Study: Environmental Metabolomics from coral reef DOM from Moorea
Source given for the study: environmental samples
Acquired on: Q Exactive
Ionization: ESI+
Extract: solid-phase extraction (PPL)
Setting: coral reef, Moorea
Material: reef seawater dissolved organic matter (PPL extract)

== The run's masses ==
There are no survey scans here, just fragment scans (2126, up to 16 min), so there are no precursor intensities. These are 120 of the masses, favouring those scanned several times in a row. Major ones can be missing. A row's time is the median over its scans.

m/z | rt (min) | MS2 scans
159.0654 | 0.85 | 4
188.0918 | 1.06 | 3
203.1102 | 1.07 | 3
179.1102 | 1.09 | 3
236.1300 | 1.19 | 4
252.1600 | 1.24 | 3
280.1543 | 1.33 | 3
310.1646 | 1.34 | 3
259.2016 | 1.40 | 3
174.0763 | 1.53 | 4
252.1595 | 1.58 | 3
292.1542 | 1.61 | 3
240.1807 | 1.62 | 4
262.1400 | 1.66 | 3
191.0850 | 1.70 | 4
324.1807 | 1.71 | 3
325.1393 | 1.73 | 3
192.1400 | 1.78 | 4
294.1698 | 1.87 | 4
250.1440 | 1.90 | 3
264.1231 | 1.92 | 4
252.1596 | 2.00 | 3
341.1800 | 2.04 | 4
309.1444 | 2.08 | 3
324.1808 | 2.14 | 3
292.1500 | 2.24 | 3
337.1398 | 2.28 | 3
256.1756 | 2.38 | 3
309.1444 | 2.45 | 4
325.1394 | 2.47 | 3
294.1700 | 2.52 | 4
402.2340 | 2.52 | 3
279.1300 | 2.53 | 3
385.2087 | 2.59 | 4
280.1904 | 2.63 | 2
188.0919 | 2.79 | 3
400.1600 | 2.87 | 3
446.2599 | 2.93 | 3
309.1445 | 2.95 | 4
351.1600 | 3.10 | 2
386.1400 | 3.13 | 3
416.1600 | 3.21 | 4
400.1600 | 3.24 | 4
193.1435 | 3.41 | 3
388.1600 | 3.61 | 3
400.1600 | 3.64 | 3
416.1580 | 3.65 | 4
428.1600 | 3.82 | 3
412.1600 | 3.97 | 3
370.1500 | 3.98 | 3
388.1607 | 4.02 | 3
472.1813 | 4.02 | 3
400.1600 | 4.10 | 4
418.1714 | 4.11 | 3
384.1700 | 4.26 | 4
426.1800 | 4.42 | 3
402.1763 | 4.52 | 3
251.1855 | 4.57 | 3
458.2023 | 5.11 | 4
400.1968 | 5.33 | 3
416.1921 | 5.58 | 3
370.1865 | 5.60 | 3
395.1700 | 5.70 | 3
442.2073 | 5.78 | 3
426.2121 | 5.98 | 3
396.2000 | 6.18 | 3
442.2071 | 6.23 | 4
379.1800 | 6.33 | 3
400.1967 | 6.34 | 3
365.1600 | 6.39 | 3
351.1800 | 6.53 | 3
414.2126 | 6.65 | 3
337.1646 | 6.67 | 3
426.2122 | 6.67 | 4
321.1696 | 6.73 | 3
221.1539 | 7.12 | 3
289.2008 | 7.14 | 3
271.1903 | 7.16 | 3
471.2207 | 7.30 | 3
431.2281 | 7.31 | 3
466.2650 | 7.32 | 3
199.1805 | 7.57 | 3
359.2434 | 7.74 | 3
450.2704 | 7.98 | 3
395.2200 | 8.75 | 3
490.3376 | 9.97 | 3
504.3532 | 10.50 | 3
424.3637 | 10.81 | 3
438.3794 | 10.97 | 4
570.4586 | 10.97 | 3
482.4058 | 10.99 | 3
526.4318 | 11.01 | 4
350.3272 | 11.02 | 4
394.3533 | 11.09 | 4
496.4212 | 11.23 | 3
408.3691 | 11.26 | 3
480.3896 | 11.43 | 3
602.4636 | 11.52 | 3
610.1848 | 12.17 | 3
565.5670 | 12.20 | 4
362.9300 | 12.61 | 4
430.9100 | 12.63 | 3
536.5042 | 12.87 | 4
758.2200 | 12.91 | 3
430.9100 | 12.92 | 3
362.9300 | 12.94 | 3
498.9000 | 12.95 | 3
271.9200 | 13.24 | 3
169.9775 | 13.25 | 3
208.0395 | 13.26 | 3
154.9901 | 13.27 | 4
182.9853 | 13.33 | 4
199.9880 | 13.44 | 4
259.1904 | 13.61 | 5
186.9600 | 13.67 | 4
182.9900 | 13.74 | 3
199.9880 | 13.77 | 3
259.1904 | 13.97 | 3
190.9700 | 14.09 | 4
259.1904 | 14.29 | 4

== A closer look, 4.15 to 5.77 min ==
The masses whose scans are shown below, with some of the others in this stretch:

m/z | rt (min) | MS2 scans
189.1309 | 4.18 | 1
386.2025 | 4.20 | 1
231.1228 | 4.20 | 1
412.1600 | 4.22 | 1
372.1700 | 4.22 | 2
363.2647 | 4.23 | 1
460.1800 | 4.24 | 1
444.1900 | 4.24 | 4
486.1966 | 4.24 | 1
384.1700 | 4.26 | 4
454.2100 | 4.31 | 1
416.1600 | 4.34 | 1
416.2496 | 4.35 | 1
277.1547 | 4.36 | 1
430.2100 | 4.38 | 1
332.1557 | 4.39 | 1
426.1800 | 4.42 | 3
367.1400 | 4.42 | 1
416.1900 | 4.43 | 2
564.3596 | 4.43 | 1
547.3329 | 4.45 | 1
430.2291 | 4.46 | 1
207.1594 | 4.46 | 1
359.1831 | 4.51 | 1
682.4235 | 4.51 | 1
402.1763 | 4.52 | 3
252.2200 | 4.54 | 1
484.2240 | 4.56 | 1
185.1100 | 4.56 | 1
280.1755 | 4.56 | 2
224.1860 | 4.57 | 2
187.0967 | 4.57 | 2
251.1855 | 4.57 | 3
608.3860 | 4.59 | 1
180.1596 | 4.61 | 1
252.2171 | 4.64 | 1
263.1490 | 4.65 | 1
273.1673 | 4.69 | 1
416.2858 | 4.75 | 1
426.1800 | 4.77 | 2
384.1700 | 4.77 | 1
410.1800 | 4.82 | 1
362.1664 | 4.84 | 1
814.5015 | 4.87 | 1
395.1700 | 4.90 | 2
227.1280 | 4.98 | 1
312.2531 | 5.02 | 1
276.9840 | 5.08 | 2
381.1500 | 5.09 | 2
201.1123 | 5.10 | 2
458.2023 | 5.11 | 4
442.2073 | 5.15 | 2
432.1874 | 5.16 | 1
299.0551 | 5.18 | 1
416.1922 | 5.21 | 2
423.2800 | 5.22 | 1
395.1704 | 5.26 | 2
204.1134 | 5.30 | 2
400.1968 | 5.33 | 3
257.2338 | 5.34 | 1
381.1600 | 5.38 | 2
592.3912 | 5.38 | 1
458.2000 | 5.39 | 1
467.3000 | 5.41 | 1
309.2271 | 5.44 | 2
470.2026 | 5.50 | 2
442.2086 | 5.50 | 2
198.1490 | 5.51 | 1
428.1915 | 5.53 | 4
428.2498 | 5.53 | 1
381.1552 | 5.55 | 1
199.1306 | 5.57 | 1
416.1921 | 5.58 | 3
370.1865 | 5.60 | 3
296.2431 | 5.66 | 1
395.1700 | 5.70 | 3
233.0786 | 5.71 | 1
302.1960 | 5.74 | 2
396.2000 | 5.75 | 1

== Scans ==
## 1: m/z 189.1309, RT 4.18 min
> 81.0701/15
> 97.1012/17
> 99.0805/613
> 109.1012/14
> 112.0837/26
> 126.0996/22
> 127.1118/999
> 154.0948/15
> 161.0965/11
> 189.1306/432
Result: Likely formula C10H21OS ([M]+, ion C10H21OS+).
Possible structures for C10H21OS [M]+ (probability): CCCCCC(=O)CC[S+](C)C (in silico), p=0.15; other, p=0.85
Fragment ions: 99.0805 C6H11O+ (loss of C4H10S); 127.1118 C8H15O+ (loss of C2H6S); 189.1306 precursor

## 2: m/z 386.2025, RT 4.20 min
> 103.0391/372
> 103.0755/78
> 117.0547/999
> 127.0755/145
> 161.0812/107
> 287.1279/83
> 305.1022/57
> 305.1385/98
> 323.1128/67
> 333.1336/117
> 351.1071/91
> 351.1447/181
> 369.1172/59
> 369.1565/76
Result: [M+NH4]+ of C15H28O10; a weak lead is COC(=O)COCCOCCOCCOCCOCCOCC(=O)O or something close to it.
Possible structures for C15H28O10 [M+NH4]+ (probability): COC(=O)COCCOCCOCCOCCOCCOCC(=O)O, p=0.25; other, p=0.75
Fragment ions: 103.0391 C4H7O3+; 103.0755 C5H11O2+; 117.0547 C5H9O3+; 127.0755 C7H11O2+; 161.0812 C7H13O4+

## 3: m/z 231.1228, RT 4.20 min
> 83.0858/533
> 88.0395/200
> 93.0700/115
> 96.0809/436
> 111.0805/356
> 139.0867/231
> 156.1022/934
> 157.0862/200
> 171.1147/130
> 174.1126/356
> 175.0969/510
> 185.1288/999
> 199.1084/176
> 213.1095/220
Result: Best ion formula, uncertain: C11H19O5+. Much of the strong signal is not assigned to this ion.

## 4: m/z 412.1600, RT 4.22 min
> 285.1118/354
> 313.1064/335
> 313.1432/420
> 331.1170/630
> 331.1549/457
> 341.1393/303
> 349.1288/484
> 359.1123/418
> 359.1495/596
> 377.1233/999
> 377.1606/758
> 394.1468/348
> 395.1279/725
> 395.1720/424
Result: Likely formula C19H22O9 ([M+NH4]+, ion C19H26NO9+).
Fragment ions: 285.1118 C17H17O4+; 313.1064 C18H17O5+; 331.1170 C18H19O6+; 349.1288 C18H21O7+ (loss of CH5NO2); 359.1123 C19H19O7+ (loss of 2 H2O + NH3); 377.1233 C19H21O8+ (loss of H2O + NH3)

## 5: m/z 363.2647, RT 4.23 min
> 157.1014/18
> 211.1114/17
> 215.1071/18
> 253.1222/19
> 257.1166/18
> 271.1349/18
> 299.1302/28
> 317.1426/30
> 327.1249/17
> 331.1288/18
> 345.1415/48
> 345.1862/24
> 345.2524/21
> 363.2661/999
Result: Fragments with one fitting formula: 157.1014 C12H13+.

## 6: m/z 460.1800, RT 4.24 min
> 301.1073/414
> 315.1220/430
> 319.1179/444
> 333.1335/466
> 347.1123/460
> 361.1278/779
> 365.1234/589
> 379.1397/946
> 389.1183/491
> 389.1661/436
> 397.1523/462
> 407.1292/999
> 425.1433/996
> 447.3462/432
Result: Likely formula C20H26O11 ([M+NH4]+, ion C20H30NO11+).
Fragment ions: 301.1073 C17H17O5+; 315.1220 C18H19O5+; 319.1179 C17H19O6+; 333.1335 C18H21O6+; 347.1123 C18H19O7+; 361.1278 C19H21O7+; 365.1234 C18H21O8+; 379.1397 C19H23O8+; 425.1433 C20H25O10+ (loss of H2O + NH3)

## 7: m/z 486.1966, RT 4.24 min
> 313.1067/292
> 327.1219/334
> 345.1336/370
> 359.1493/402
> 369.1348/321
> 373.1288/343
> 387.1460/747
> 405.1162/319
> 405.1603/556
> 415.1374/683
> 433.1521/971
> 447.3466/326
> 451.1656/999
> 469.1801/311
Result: Likely formula C22H28O11 ([M+NH4]+, ion C22H32NO11+).

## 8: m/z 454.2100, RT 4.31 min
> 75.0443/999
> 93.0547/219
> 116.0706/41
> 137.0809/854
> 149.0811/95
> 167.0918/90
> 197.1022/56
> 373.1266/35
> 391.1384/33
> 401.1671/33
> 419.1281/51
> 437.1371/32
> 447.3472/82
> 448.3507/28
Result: Fragments with one fitting formula: 167.0918 C6H15O5+, 149.0811 C6H13O4+, 137.0809 C5H13O4+, 93.0547 C3H9O3+, 75.0443 C3H7O2+.

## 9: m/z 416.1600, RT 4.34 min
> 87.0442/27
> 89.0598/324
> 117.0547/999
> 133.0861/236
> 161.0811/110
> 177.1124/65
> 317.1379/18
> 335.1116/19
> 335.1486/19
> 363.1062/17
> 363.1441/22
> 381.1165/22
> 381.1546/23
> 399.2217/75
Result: Fragments with one fitting formula: 161.0811 C7H13O4+, 133.0861 C6H13O3+, 117.0547 C5H9O3+, 89.0598 C4H9O2+. Often a marker: 133.0861 (polyethylene glycol unit), 89.0598 (polyethylene glycol unit); isomers are possible.

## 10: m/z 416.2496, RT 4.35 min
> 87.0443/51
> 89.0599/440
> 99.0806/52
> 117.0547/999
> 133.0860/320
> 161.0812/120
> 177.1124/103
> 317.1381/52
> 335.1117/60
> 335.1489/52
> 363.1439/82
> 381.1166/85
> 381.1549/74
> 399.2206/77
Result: [M+NH4]+ of C17H34O10; a weak lead is COC(=O)COCCOCCOCCOCCOCCOCCOCCO or something close to it. Likely class: Carboxylic acids and derivatives.
Possible structures for C17H34O10 [M+NH4]+ (probability): COC(=O)COCCOCCOCCOCCOCCOCCOCCO, p=0.38; other, p=0.62
Fragment ions: 87.0443 C4H7O2+; 89.0599 C4H9O2+; 99.0806 C6H11O+; 117.0547 C5H9O3+; 133.0860 C6H13O3+; 161.0812 C7H13O4+; 177.1124 C8H17O4+

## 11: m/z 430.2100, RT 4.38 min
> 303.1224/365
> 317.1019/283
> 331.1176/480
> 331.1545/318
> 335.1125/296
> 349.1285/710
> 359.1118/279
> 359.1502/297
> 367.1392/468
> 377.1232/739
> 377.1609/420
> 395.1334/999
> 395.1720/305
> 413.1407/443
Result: Reads as metal adduct ion.

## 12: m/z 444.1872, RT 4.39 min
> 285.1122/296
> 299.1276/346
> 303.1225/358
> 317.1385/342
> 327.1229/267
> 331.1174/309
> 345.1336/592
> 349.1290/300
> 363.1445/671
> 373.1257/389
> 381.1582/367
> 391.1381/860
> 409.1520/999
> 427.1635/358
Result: Likely formula C20H26O10 ([M+NH4]+, ion C20H30NO10+).
Fragment ions: 285.1122 C17H17O4+; 299.1276 C18H19O4+; 303.1225 C17H19O5+; 317.1385 C18H21O5+; 327.1229 C19H19O5+; 331.1174 C18H19O6+; 345.1336 C19H21O6+; 349.1290 C18H21O7+; 363.1445 C19H23O7+; 391.1381 C20H23O8+ (loss of 2 H2O + NH3)

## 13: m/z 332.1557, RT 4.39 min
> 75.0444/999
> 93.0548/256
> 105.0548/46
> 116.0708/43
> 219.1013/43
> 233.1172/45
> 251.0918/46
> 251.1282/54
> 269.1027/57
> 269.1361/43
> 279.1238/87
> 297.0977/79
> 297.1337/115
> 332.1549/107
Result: Likely formula C11H22O10 ([M+NH4]+, ion C11H26NO10+).
Fragment ions: 75.0444 C3H7O2+; 93.0548 C3H9O3+; 105.0548 C4H9O3+; 332.1549 precursor

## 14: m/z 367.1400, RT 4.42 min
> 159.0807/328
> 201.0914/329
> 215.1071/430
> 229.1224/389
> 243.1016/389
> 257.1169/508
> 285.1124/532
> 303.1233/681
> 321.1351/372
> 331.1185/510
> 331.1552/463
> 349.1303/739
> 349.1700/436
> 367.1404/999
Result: Likely formula C18H22O8 ([M+H]+, ion C18H23O8+).
Fragment ions: 159.0807 C11H11O+; 201.0914 C13H13O2+ (loss of C5H10O6); 215.1071 C14H15O2+ (loss of C4H8O6); 229.1224 C15H17O2+ (loss of C3H6O6); 243.1016 C15H15O3+ (loss of C3H8O5); 257.1169 C16H17O3+ (loss of C2H6O5); 285.1124 C17H17O4+; 303.1233 C17H19O5+ (loss of CH2O2 + H2O); 331.1185 C18H19O6+ (loss of 2 H2O); 367.1404 precursor

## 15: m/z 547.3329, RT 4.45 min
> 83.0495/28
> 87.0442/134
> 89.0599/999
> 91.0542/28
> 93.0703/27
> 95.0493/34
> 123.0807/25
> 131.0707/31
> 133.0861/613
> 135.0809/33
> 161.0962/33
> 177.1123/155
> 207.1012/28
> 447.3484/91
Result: Likely dodecaethylene glycol, OCCOCCOCCOCCOCCOCCOCCOCCOCCOCCOCCOCCO (C24H50O13, [M+H]+). Likely class: Organooxygen compounds.
Possible structures for C24H50O13 [M+H]+ (probability): dodecaethylene glycol, OCCOCCOCCOCCOCCOCCOCCOCCOCCOCCOCCOCCO, p=0.81; other, p=0.19
Fragment ions: 87.0442 C4H7O2+; 89.0599 C4H9O2+ (piece *CCOCCO); 133.0861 C6H13O3+ (piece *CCOCCOCCO); 177.1123 C8H17O4+ (piece *CCOCCOCCOCCO)

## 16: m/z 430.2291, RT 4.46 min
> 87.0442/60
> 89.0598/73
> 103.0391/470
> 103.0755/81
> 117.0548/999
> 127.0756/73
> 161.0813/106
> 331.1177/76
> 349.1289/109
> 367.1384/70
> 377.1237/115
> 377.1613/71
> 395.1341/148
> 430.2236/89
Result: Likely formula C17H32O11 ([M+NH4]+, ion C17H36NO11+).
Possible structures for C17H32O11 [M+NH4]+ (probability): COC(=O)COCCOCCOCCOCCOCCOCCOCC(=O)O, p=0.44; other, p=0.56
Fragment ions: 87.0442 C4H7O2+; 89.0598 C4H9O2+; 103.0391 C4H7O3+; 103.0755 C5H11O2+; 117.0548 C5H9O3+; 127.0756 C7H11O2+; 161.0813 C7H13O4+; 430.2236 precursor

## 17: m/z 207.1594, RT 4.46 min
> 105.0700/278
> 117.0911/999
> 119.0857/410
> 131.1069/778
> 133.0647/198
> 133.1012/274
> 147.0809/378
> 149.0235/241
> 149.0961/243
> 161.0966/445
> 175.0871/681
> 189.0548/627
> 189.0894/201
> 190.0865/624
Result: Likely formula C10H22O4 ([M+H]+, ion C10H23O4+).

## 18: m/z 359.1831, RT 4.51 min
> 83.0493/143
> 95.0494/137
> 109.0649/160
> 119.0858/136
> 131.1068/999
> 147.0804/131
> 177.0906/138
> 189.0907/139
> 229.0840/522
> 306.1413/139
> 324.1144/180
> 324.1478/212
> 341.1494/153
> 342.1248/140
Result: Best ion formula, uncertain: C19H28NaO5+.
Fragment ions: 83.0493 C5H7O+; 95.0494 C6H7O+; 109.0649 C7H9O+; 119.0858 C9H11+; 131.1068 C7H15O2+; 147.0804 C10H11O+; 177.0906 C11H13O2+ (loss of C8H15NaO3); 189.0907 C12H13O2+ (loss of C7H15NaO3); 229.0840 C12H14NaO3+ (loss of C7H14O2)

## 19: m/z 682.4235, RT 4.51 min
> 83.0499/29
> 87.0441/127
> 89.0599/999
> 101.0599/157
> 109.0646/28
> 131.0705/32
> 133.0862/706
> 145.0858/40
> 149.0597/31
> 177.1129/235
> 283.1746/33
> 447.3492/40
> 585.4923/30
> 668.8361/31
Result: Likely formula C29H60O16 ([M+NH4]+, ion C29H64NO16+).
Possible structures for C29H60O16 [M+NH4]+ (probability): OCCOCCOCCOCCOCCOCCOCCOCC(O)COCCOCCOCCOCCOCCOCCO (in silico), p=0.09; COC(O)COCCOCCOCCOCCOCCOCCOCCOCCOCCOCCOCCOCCOCCO, p=0.05; OCCOCCOCCOCCOCCOCCOCC(O)CC(O)COCCOCCOCCOCCOCCOCCO (in silico), p=0.03; other, p=0.83
Fragment ions: 87.0441 C4H7O2+; 89.0599 C4H9O2+; 101.0599 C5H9O2+; 133.0862 C6H13O3+; 177.1129 C8H17O4+

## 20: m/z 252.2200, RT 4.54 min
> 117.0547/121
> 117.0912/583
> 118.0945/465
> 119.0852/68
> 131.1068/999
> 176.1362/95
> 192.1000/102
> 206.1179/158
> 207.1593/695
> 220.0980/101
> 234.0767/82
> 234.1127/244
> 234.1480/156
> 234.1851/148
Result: Unknown.

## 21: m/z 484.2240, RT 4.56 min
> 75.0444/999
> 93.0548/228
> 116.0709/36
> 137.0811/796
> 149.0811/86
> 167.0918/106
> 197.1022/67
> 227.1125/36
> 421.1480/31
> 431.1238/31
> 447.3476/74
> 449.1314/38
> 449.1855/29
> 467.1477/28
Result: Best ion formula, uncertain: C16H38NO15+.
Fragment ions: 75.0444 C3H7O2+; 93.0548 C3H9O3+; 137.0811 C5H13O4+; 149.0811 C6H13O4+; 167.0918 C6H15O5+; 197.1022 C7H17O6+

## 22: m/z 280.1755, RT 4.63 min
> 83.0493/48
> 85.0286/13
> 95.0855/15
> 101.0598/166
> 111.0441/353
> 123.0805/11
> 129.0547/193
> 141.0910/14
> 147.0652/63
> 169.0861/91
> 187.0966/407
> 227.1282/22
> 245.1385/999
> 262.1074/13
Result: The ion is C12H26NO6+.
Fragment ions: 83.0493 C5H7O+; 101.0598 C5H9O2+ (loss of C7H17NO4); 111.0441 C6H7O2+; 129.0547 C6H9O3+; 147.0652 C6H11O4+ (loss of C6H15NO2); 169.0861 C9H13O3+; 187.0966 C9H15O4+; 245.1385 C12H21O5+ (loss of H2O + NH3)

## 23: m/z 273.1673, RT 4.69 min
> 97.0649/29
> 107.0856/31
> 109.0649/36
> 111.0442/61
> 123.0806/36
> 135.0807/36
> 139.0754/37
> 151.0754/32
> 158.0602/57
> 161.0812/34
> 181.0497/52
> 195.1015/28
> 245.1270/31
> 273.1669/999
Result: Likely formula C12H26O5 ([M+Na]+, ion C12H26NaO5+). Another ion of the same compound would help confirm this.
Fragment ions: 97.0649 C6H9O+; 107.0856 C8H11+; 109.0649 C7H9O+; 111.0442 C6H7O2+; 123.0806 C8H11O+; 135.0807 C9H11O+; 139.0754 C8H11O2+; 161.0812 C7H13O4+; 273.1669 precursor

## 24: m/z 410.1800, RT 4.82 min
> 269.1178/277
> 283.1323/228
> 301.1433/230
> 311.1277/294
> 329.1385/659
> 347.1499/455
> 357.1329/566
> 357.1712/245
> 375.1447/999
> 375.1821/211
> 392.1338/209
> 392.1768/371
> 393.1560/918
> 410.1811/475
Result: Likely formula C20H24O8 ([M+NH4]+, ion C20H28NO8+).
Fragment ions: 269.1178 C17H17O3+; 283.1323 C18H19O3+; 301.1433 C18H21O4+ (loss of C2H7NO4); 311.1277 C19H19O4+; 329.1385 C19H21O5+; 347.1499 C19H23O6+ (loss of CH5NO2); 357.1329 C20H21O6+ (loss of 2 H2O + NH3); 375.1447 C20H23O7+ (loss of H2O + NH3); 393.1560 C20H25O8+ (loss of NH3); 410.1811 precursor

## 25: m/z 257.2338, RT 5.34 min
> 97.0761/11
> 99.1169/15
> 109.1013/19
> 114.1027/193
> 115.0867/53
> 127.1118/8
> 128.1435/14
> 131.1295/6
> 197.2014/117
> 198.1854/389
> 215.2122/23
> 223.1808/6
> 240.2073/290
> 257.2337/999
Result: Likely formula C13H28N4O ([M+H]+, ion C13H29N4O+). Likely class: Fatty Acyls.
Possible structures for C13H28N4O [M+H]+ (probability): CCCCCCCC(=O)NCCCCNC(=N)N (in silico), p=0.19; other, p=0.81
Fragment ions: 109.1013 C8H13+ (loss of C5H16N4O); 114.1027 C5H12N3+ (loss of C8H17NO); 115.0867 C5H11N2O+ (loss of C8H18N2); 197.2014 C12H25N2+ (loss of CH4N2O); 198.1854 C12H24NO+ (loss of CH5N3); 215.2122 C12H27N2O+ (loss of CH2N2); 240.2073 C13H26N3O+ (loss of NH3); 257.2337 precursor

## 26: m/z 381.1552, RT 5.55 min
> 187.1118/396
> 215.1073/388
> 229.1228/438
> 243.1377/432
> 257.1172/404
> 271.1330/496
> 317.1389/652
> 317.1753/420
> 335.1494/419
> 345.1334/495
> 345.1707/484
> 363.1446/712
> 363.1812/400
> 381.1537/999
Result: The ion is C19H25O8+.
Fragment ions: 187.1118 C13H15O+ (loss of C6H10O7); 215.1073 C14H15O2+ (loss of C5H10O6); 229.1228 C15H17O2+ (loss of C4H8O6); 243.1377 C16H19O2+ (loss of C3H6O6); 257.1172 C16H17O3+ (loss of C3H8O5); 271.1330 C17H19O3+ (loss of C2H6O5); 317.1389 C18H21O5+ (loss of CH2O2 + H2O); 335.1494 C18H23O6+ (loss of CH2O2); 345.1334 C19H21O6+ (loss of 2 H2O); 363.1446 C19H23O7+ (loss of H2O); 381.1537 precursor

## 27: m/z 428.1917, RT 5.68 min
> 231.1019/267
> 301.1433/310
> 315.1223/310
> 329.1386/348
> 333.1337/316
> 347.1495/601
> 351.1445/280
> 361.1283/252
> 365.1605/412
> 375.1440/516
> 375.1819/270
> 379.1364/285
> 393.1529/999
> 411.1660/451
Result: Likely formula C20H26O9 ([M+NH4]+, ion C20H30NO9+).
Fragment ions: 231.1019 C14H15O3+ (loss of C6H15NO6); 301.1433 C18H21O4+; 315.1223 C18H19O5+; 329.1386 C19H21O5+; 333.1337 C18H21O6+; 347.1495 C19H23O6+; 351.1445 C18H23O7+ (loss of C2H7NO2); 361.1283 C19H21O7+; 365.1605 C19H25O7+ (loss of CH5NO2); 375.1440 C20H23O7+ (loss of 2 H2O + NH3); 411.1660 C20H27O9+ (loss of NH3)

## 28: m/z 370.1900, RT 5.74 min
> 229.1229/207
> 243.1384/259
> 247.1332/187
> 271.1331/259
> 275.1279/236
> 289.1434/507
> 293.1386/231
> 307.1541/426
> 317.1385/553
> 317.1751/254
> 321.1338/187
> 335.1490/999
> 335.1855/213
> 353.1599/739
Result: Probably not a sample metabolite as such: calcium adduct ion, CaC17H32NO5+.

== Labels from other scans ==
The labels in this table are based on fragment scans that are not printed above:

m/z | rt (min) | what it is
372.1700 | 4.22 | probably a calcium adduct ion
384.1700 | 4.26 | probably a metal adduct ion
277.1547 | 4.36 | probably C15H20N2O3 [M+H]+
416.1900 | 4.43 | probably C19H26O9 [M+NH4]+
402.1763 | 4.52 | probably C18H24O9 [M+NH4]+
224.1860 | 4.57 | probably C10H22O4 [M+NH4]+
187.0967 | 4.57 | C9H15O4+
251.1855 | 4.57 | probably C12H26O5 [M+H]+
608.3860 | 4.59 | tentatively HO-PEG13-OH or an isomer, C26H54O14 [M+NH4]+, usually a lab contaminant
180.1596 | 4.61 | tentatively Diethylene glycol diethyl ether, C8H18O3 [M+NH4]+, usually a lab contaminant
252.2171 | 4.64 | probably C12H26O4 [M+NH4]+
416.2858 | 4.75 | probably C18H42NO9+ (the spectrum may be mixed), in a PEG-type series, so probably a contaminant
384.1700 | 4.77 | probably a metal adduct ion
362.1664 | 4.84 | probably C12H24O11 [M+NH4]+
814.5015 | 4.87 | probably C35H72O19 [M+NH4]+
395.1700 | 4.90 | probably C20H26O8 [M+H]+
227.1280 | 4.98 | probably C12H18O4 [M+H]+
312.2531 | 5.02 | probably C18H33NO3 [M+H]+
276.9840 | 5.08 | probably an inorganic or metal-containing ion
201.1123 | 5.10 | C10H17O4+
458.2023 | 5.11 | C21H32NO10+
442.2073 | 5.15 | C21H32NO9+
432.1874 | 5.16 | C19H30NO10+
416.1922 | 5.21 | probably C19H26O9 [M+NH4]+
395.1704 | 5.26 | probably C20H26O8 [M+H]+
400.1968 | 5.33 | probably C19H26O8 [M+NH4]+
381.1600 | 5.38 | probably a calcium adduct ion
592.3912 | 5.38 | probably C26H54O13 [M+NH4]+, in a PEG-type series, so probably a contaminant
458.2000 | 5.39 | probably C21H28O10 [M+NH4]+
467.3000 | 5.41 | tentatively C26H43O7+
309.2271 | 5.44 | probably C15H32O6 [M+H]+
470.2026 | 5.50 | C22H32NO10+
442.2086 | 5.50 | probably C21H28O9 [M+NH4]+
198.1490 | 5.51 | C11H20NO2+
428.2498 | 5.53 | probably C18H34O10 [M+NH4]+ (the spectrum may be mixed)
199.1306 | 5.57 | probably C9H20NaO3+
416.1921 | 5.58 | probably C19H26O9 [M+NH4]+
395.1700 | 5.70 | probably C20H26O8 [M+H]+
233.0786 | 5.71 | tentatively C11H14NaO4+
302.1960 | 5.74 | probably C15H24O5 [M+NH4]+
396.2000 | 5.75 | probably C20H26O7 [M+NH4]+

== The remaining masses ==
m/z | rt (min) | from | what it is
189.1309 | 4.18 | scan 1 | probably C10H21OS [M]+
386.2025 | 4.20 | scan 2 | tentatively COC(=O)COCCOCCOCCOCCOCCOCC(=O)O or an isomer, C15H28O10 [M+NH4]+, usually a lab contaminant
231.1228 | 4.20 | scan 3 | tentatively C11H19O5+ (the spectrum may be mixed)
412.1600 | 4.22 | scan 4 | probably C19H22O9 [M+NH4]+
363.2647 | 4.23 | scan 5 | not assigned
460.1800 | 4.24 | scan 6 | probably C20H26O11 [M+NH4]+
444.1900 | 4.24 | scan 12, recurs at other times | probably C20H26O10 [M+NH4]+ (perhaps background, or a peak's tail)
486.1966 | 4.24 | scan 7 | probably C22H28O11 [M+NH4]+
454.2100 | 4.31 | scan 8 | not assigned
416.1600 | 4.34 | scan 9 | not assigned
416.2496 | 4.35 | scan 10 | tentatively COC(=O)COCCOCCOCCOCCOCCOCCOCCO or an isomer, C17H34O10 [M+NH4]+, usually a lab contaminant
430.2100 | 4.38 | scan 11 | probably a metal adduct ion
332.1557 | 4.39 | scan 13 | probably C11H22O10 [M+NH4]+
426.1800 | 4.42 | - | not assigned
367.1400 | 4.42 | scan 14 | probably C18H22O8 [M+H]+
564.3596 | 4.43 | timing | probably [M+NH4]+ of the molecule that gives 547.3329 (likely dodecaethylene glycol), usually a lab contaminant
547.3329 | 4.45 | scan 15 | likely dodecaethylene glycol, C24H50O13 [M+H]+, usually a lab contaminant
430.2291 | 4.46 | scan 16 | probably C17H32O11 [M+NH4]+
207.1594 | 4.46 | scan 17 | probably C10H22O4 [M+H]+
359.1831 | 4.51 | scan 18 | tentatively C19H28NaO5+
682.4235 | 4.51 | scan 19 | probably C29H60O16 [M+NH4]+
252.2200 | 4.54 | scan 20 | not assigned
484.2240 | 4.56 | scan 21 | tentatively C16H38NO15+
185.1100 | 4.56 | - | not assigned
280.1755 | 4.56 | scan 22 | C12H26NO6+
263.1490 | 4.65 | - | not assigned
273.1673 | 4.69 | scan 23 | probably C12H26O5 [M+Na]+
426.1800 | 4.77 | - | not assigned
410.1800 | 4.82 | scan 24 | probably C20H24O8 [M+NH4]+
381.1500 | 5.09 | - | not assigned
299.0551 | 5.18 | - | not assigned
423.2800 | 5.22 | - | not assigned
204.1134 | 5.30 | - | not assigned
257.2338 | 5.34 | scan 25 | probably C13H28N4O [M+H]+
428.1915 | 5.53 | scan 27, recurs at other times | probably C20H26O9 [M+NH4]+ (perhaps background, or a peak's tail)
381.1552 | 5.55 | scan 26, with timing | probably [M+H-H2O]+ of the molecule that gives 416.1921 (C19H26O9)
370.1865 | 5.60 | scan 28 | probably a calcium adduct ion
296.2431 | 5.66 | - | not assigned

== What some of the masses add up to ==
- At 4.45 min, 2 masses probably come from one molecule, likely dodecaethylene glycol (C24H50O13), usually a lab contaminant: 547.3329 [M+H]+ and 564.3596 [M+NH4]+.
- At 5.58 min, 2 masses probably come from one molecule, C19H26O9: 416.1921 [M+NH4]+ and 381.1552 [M+H-H2O]+.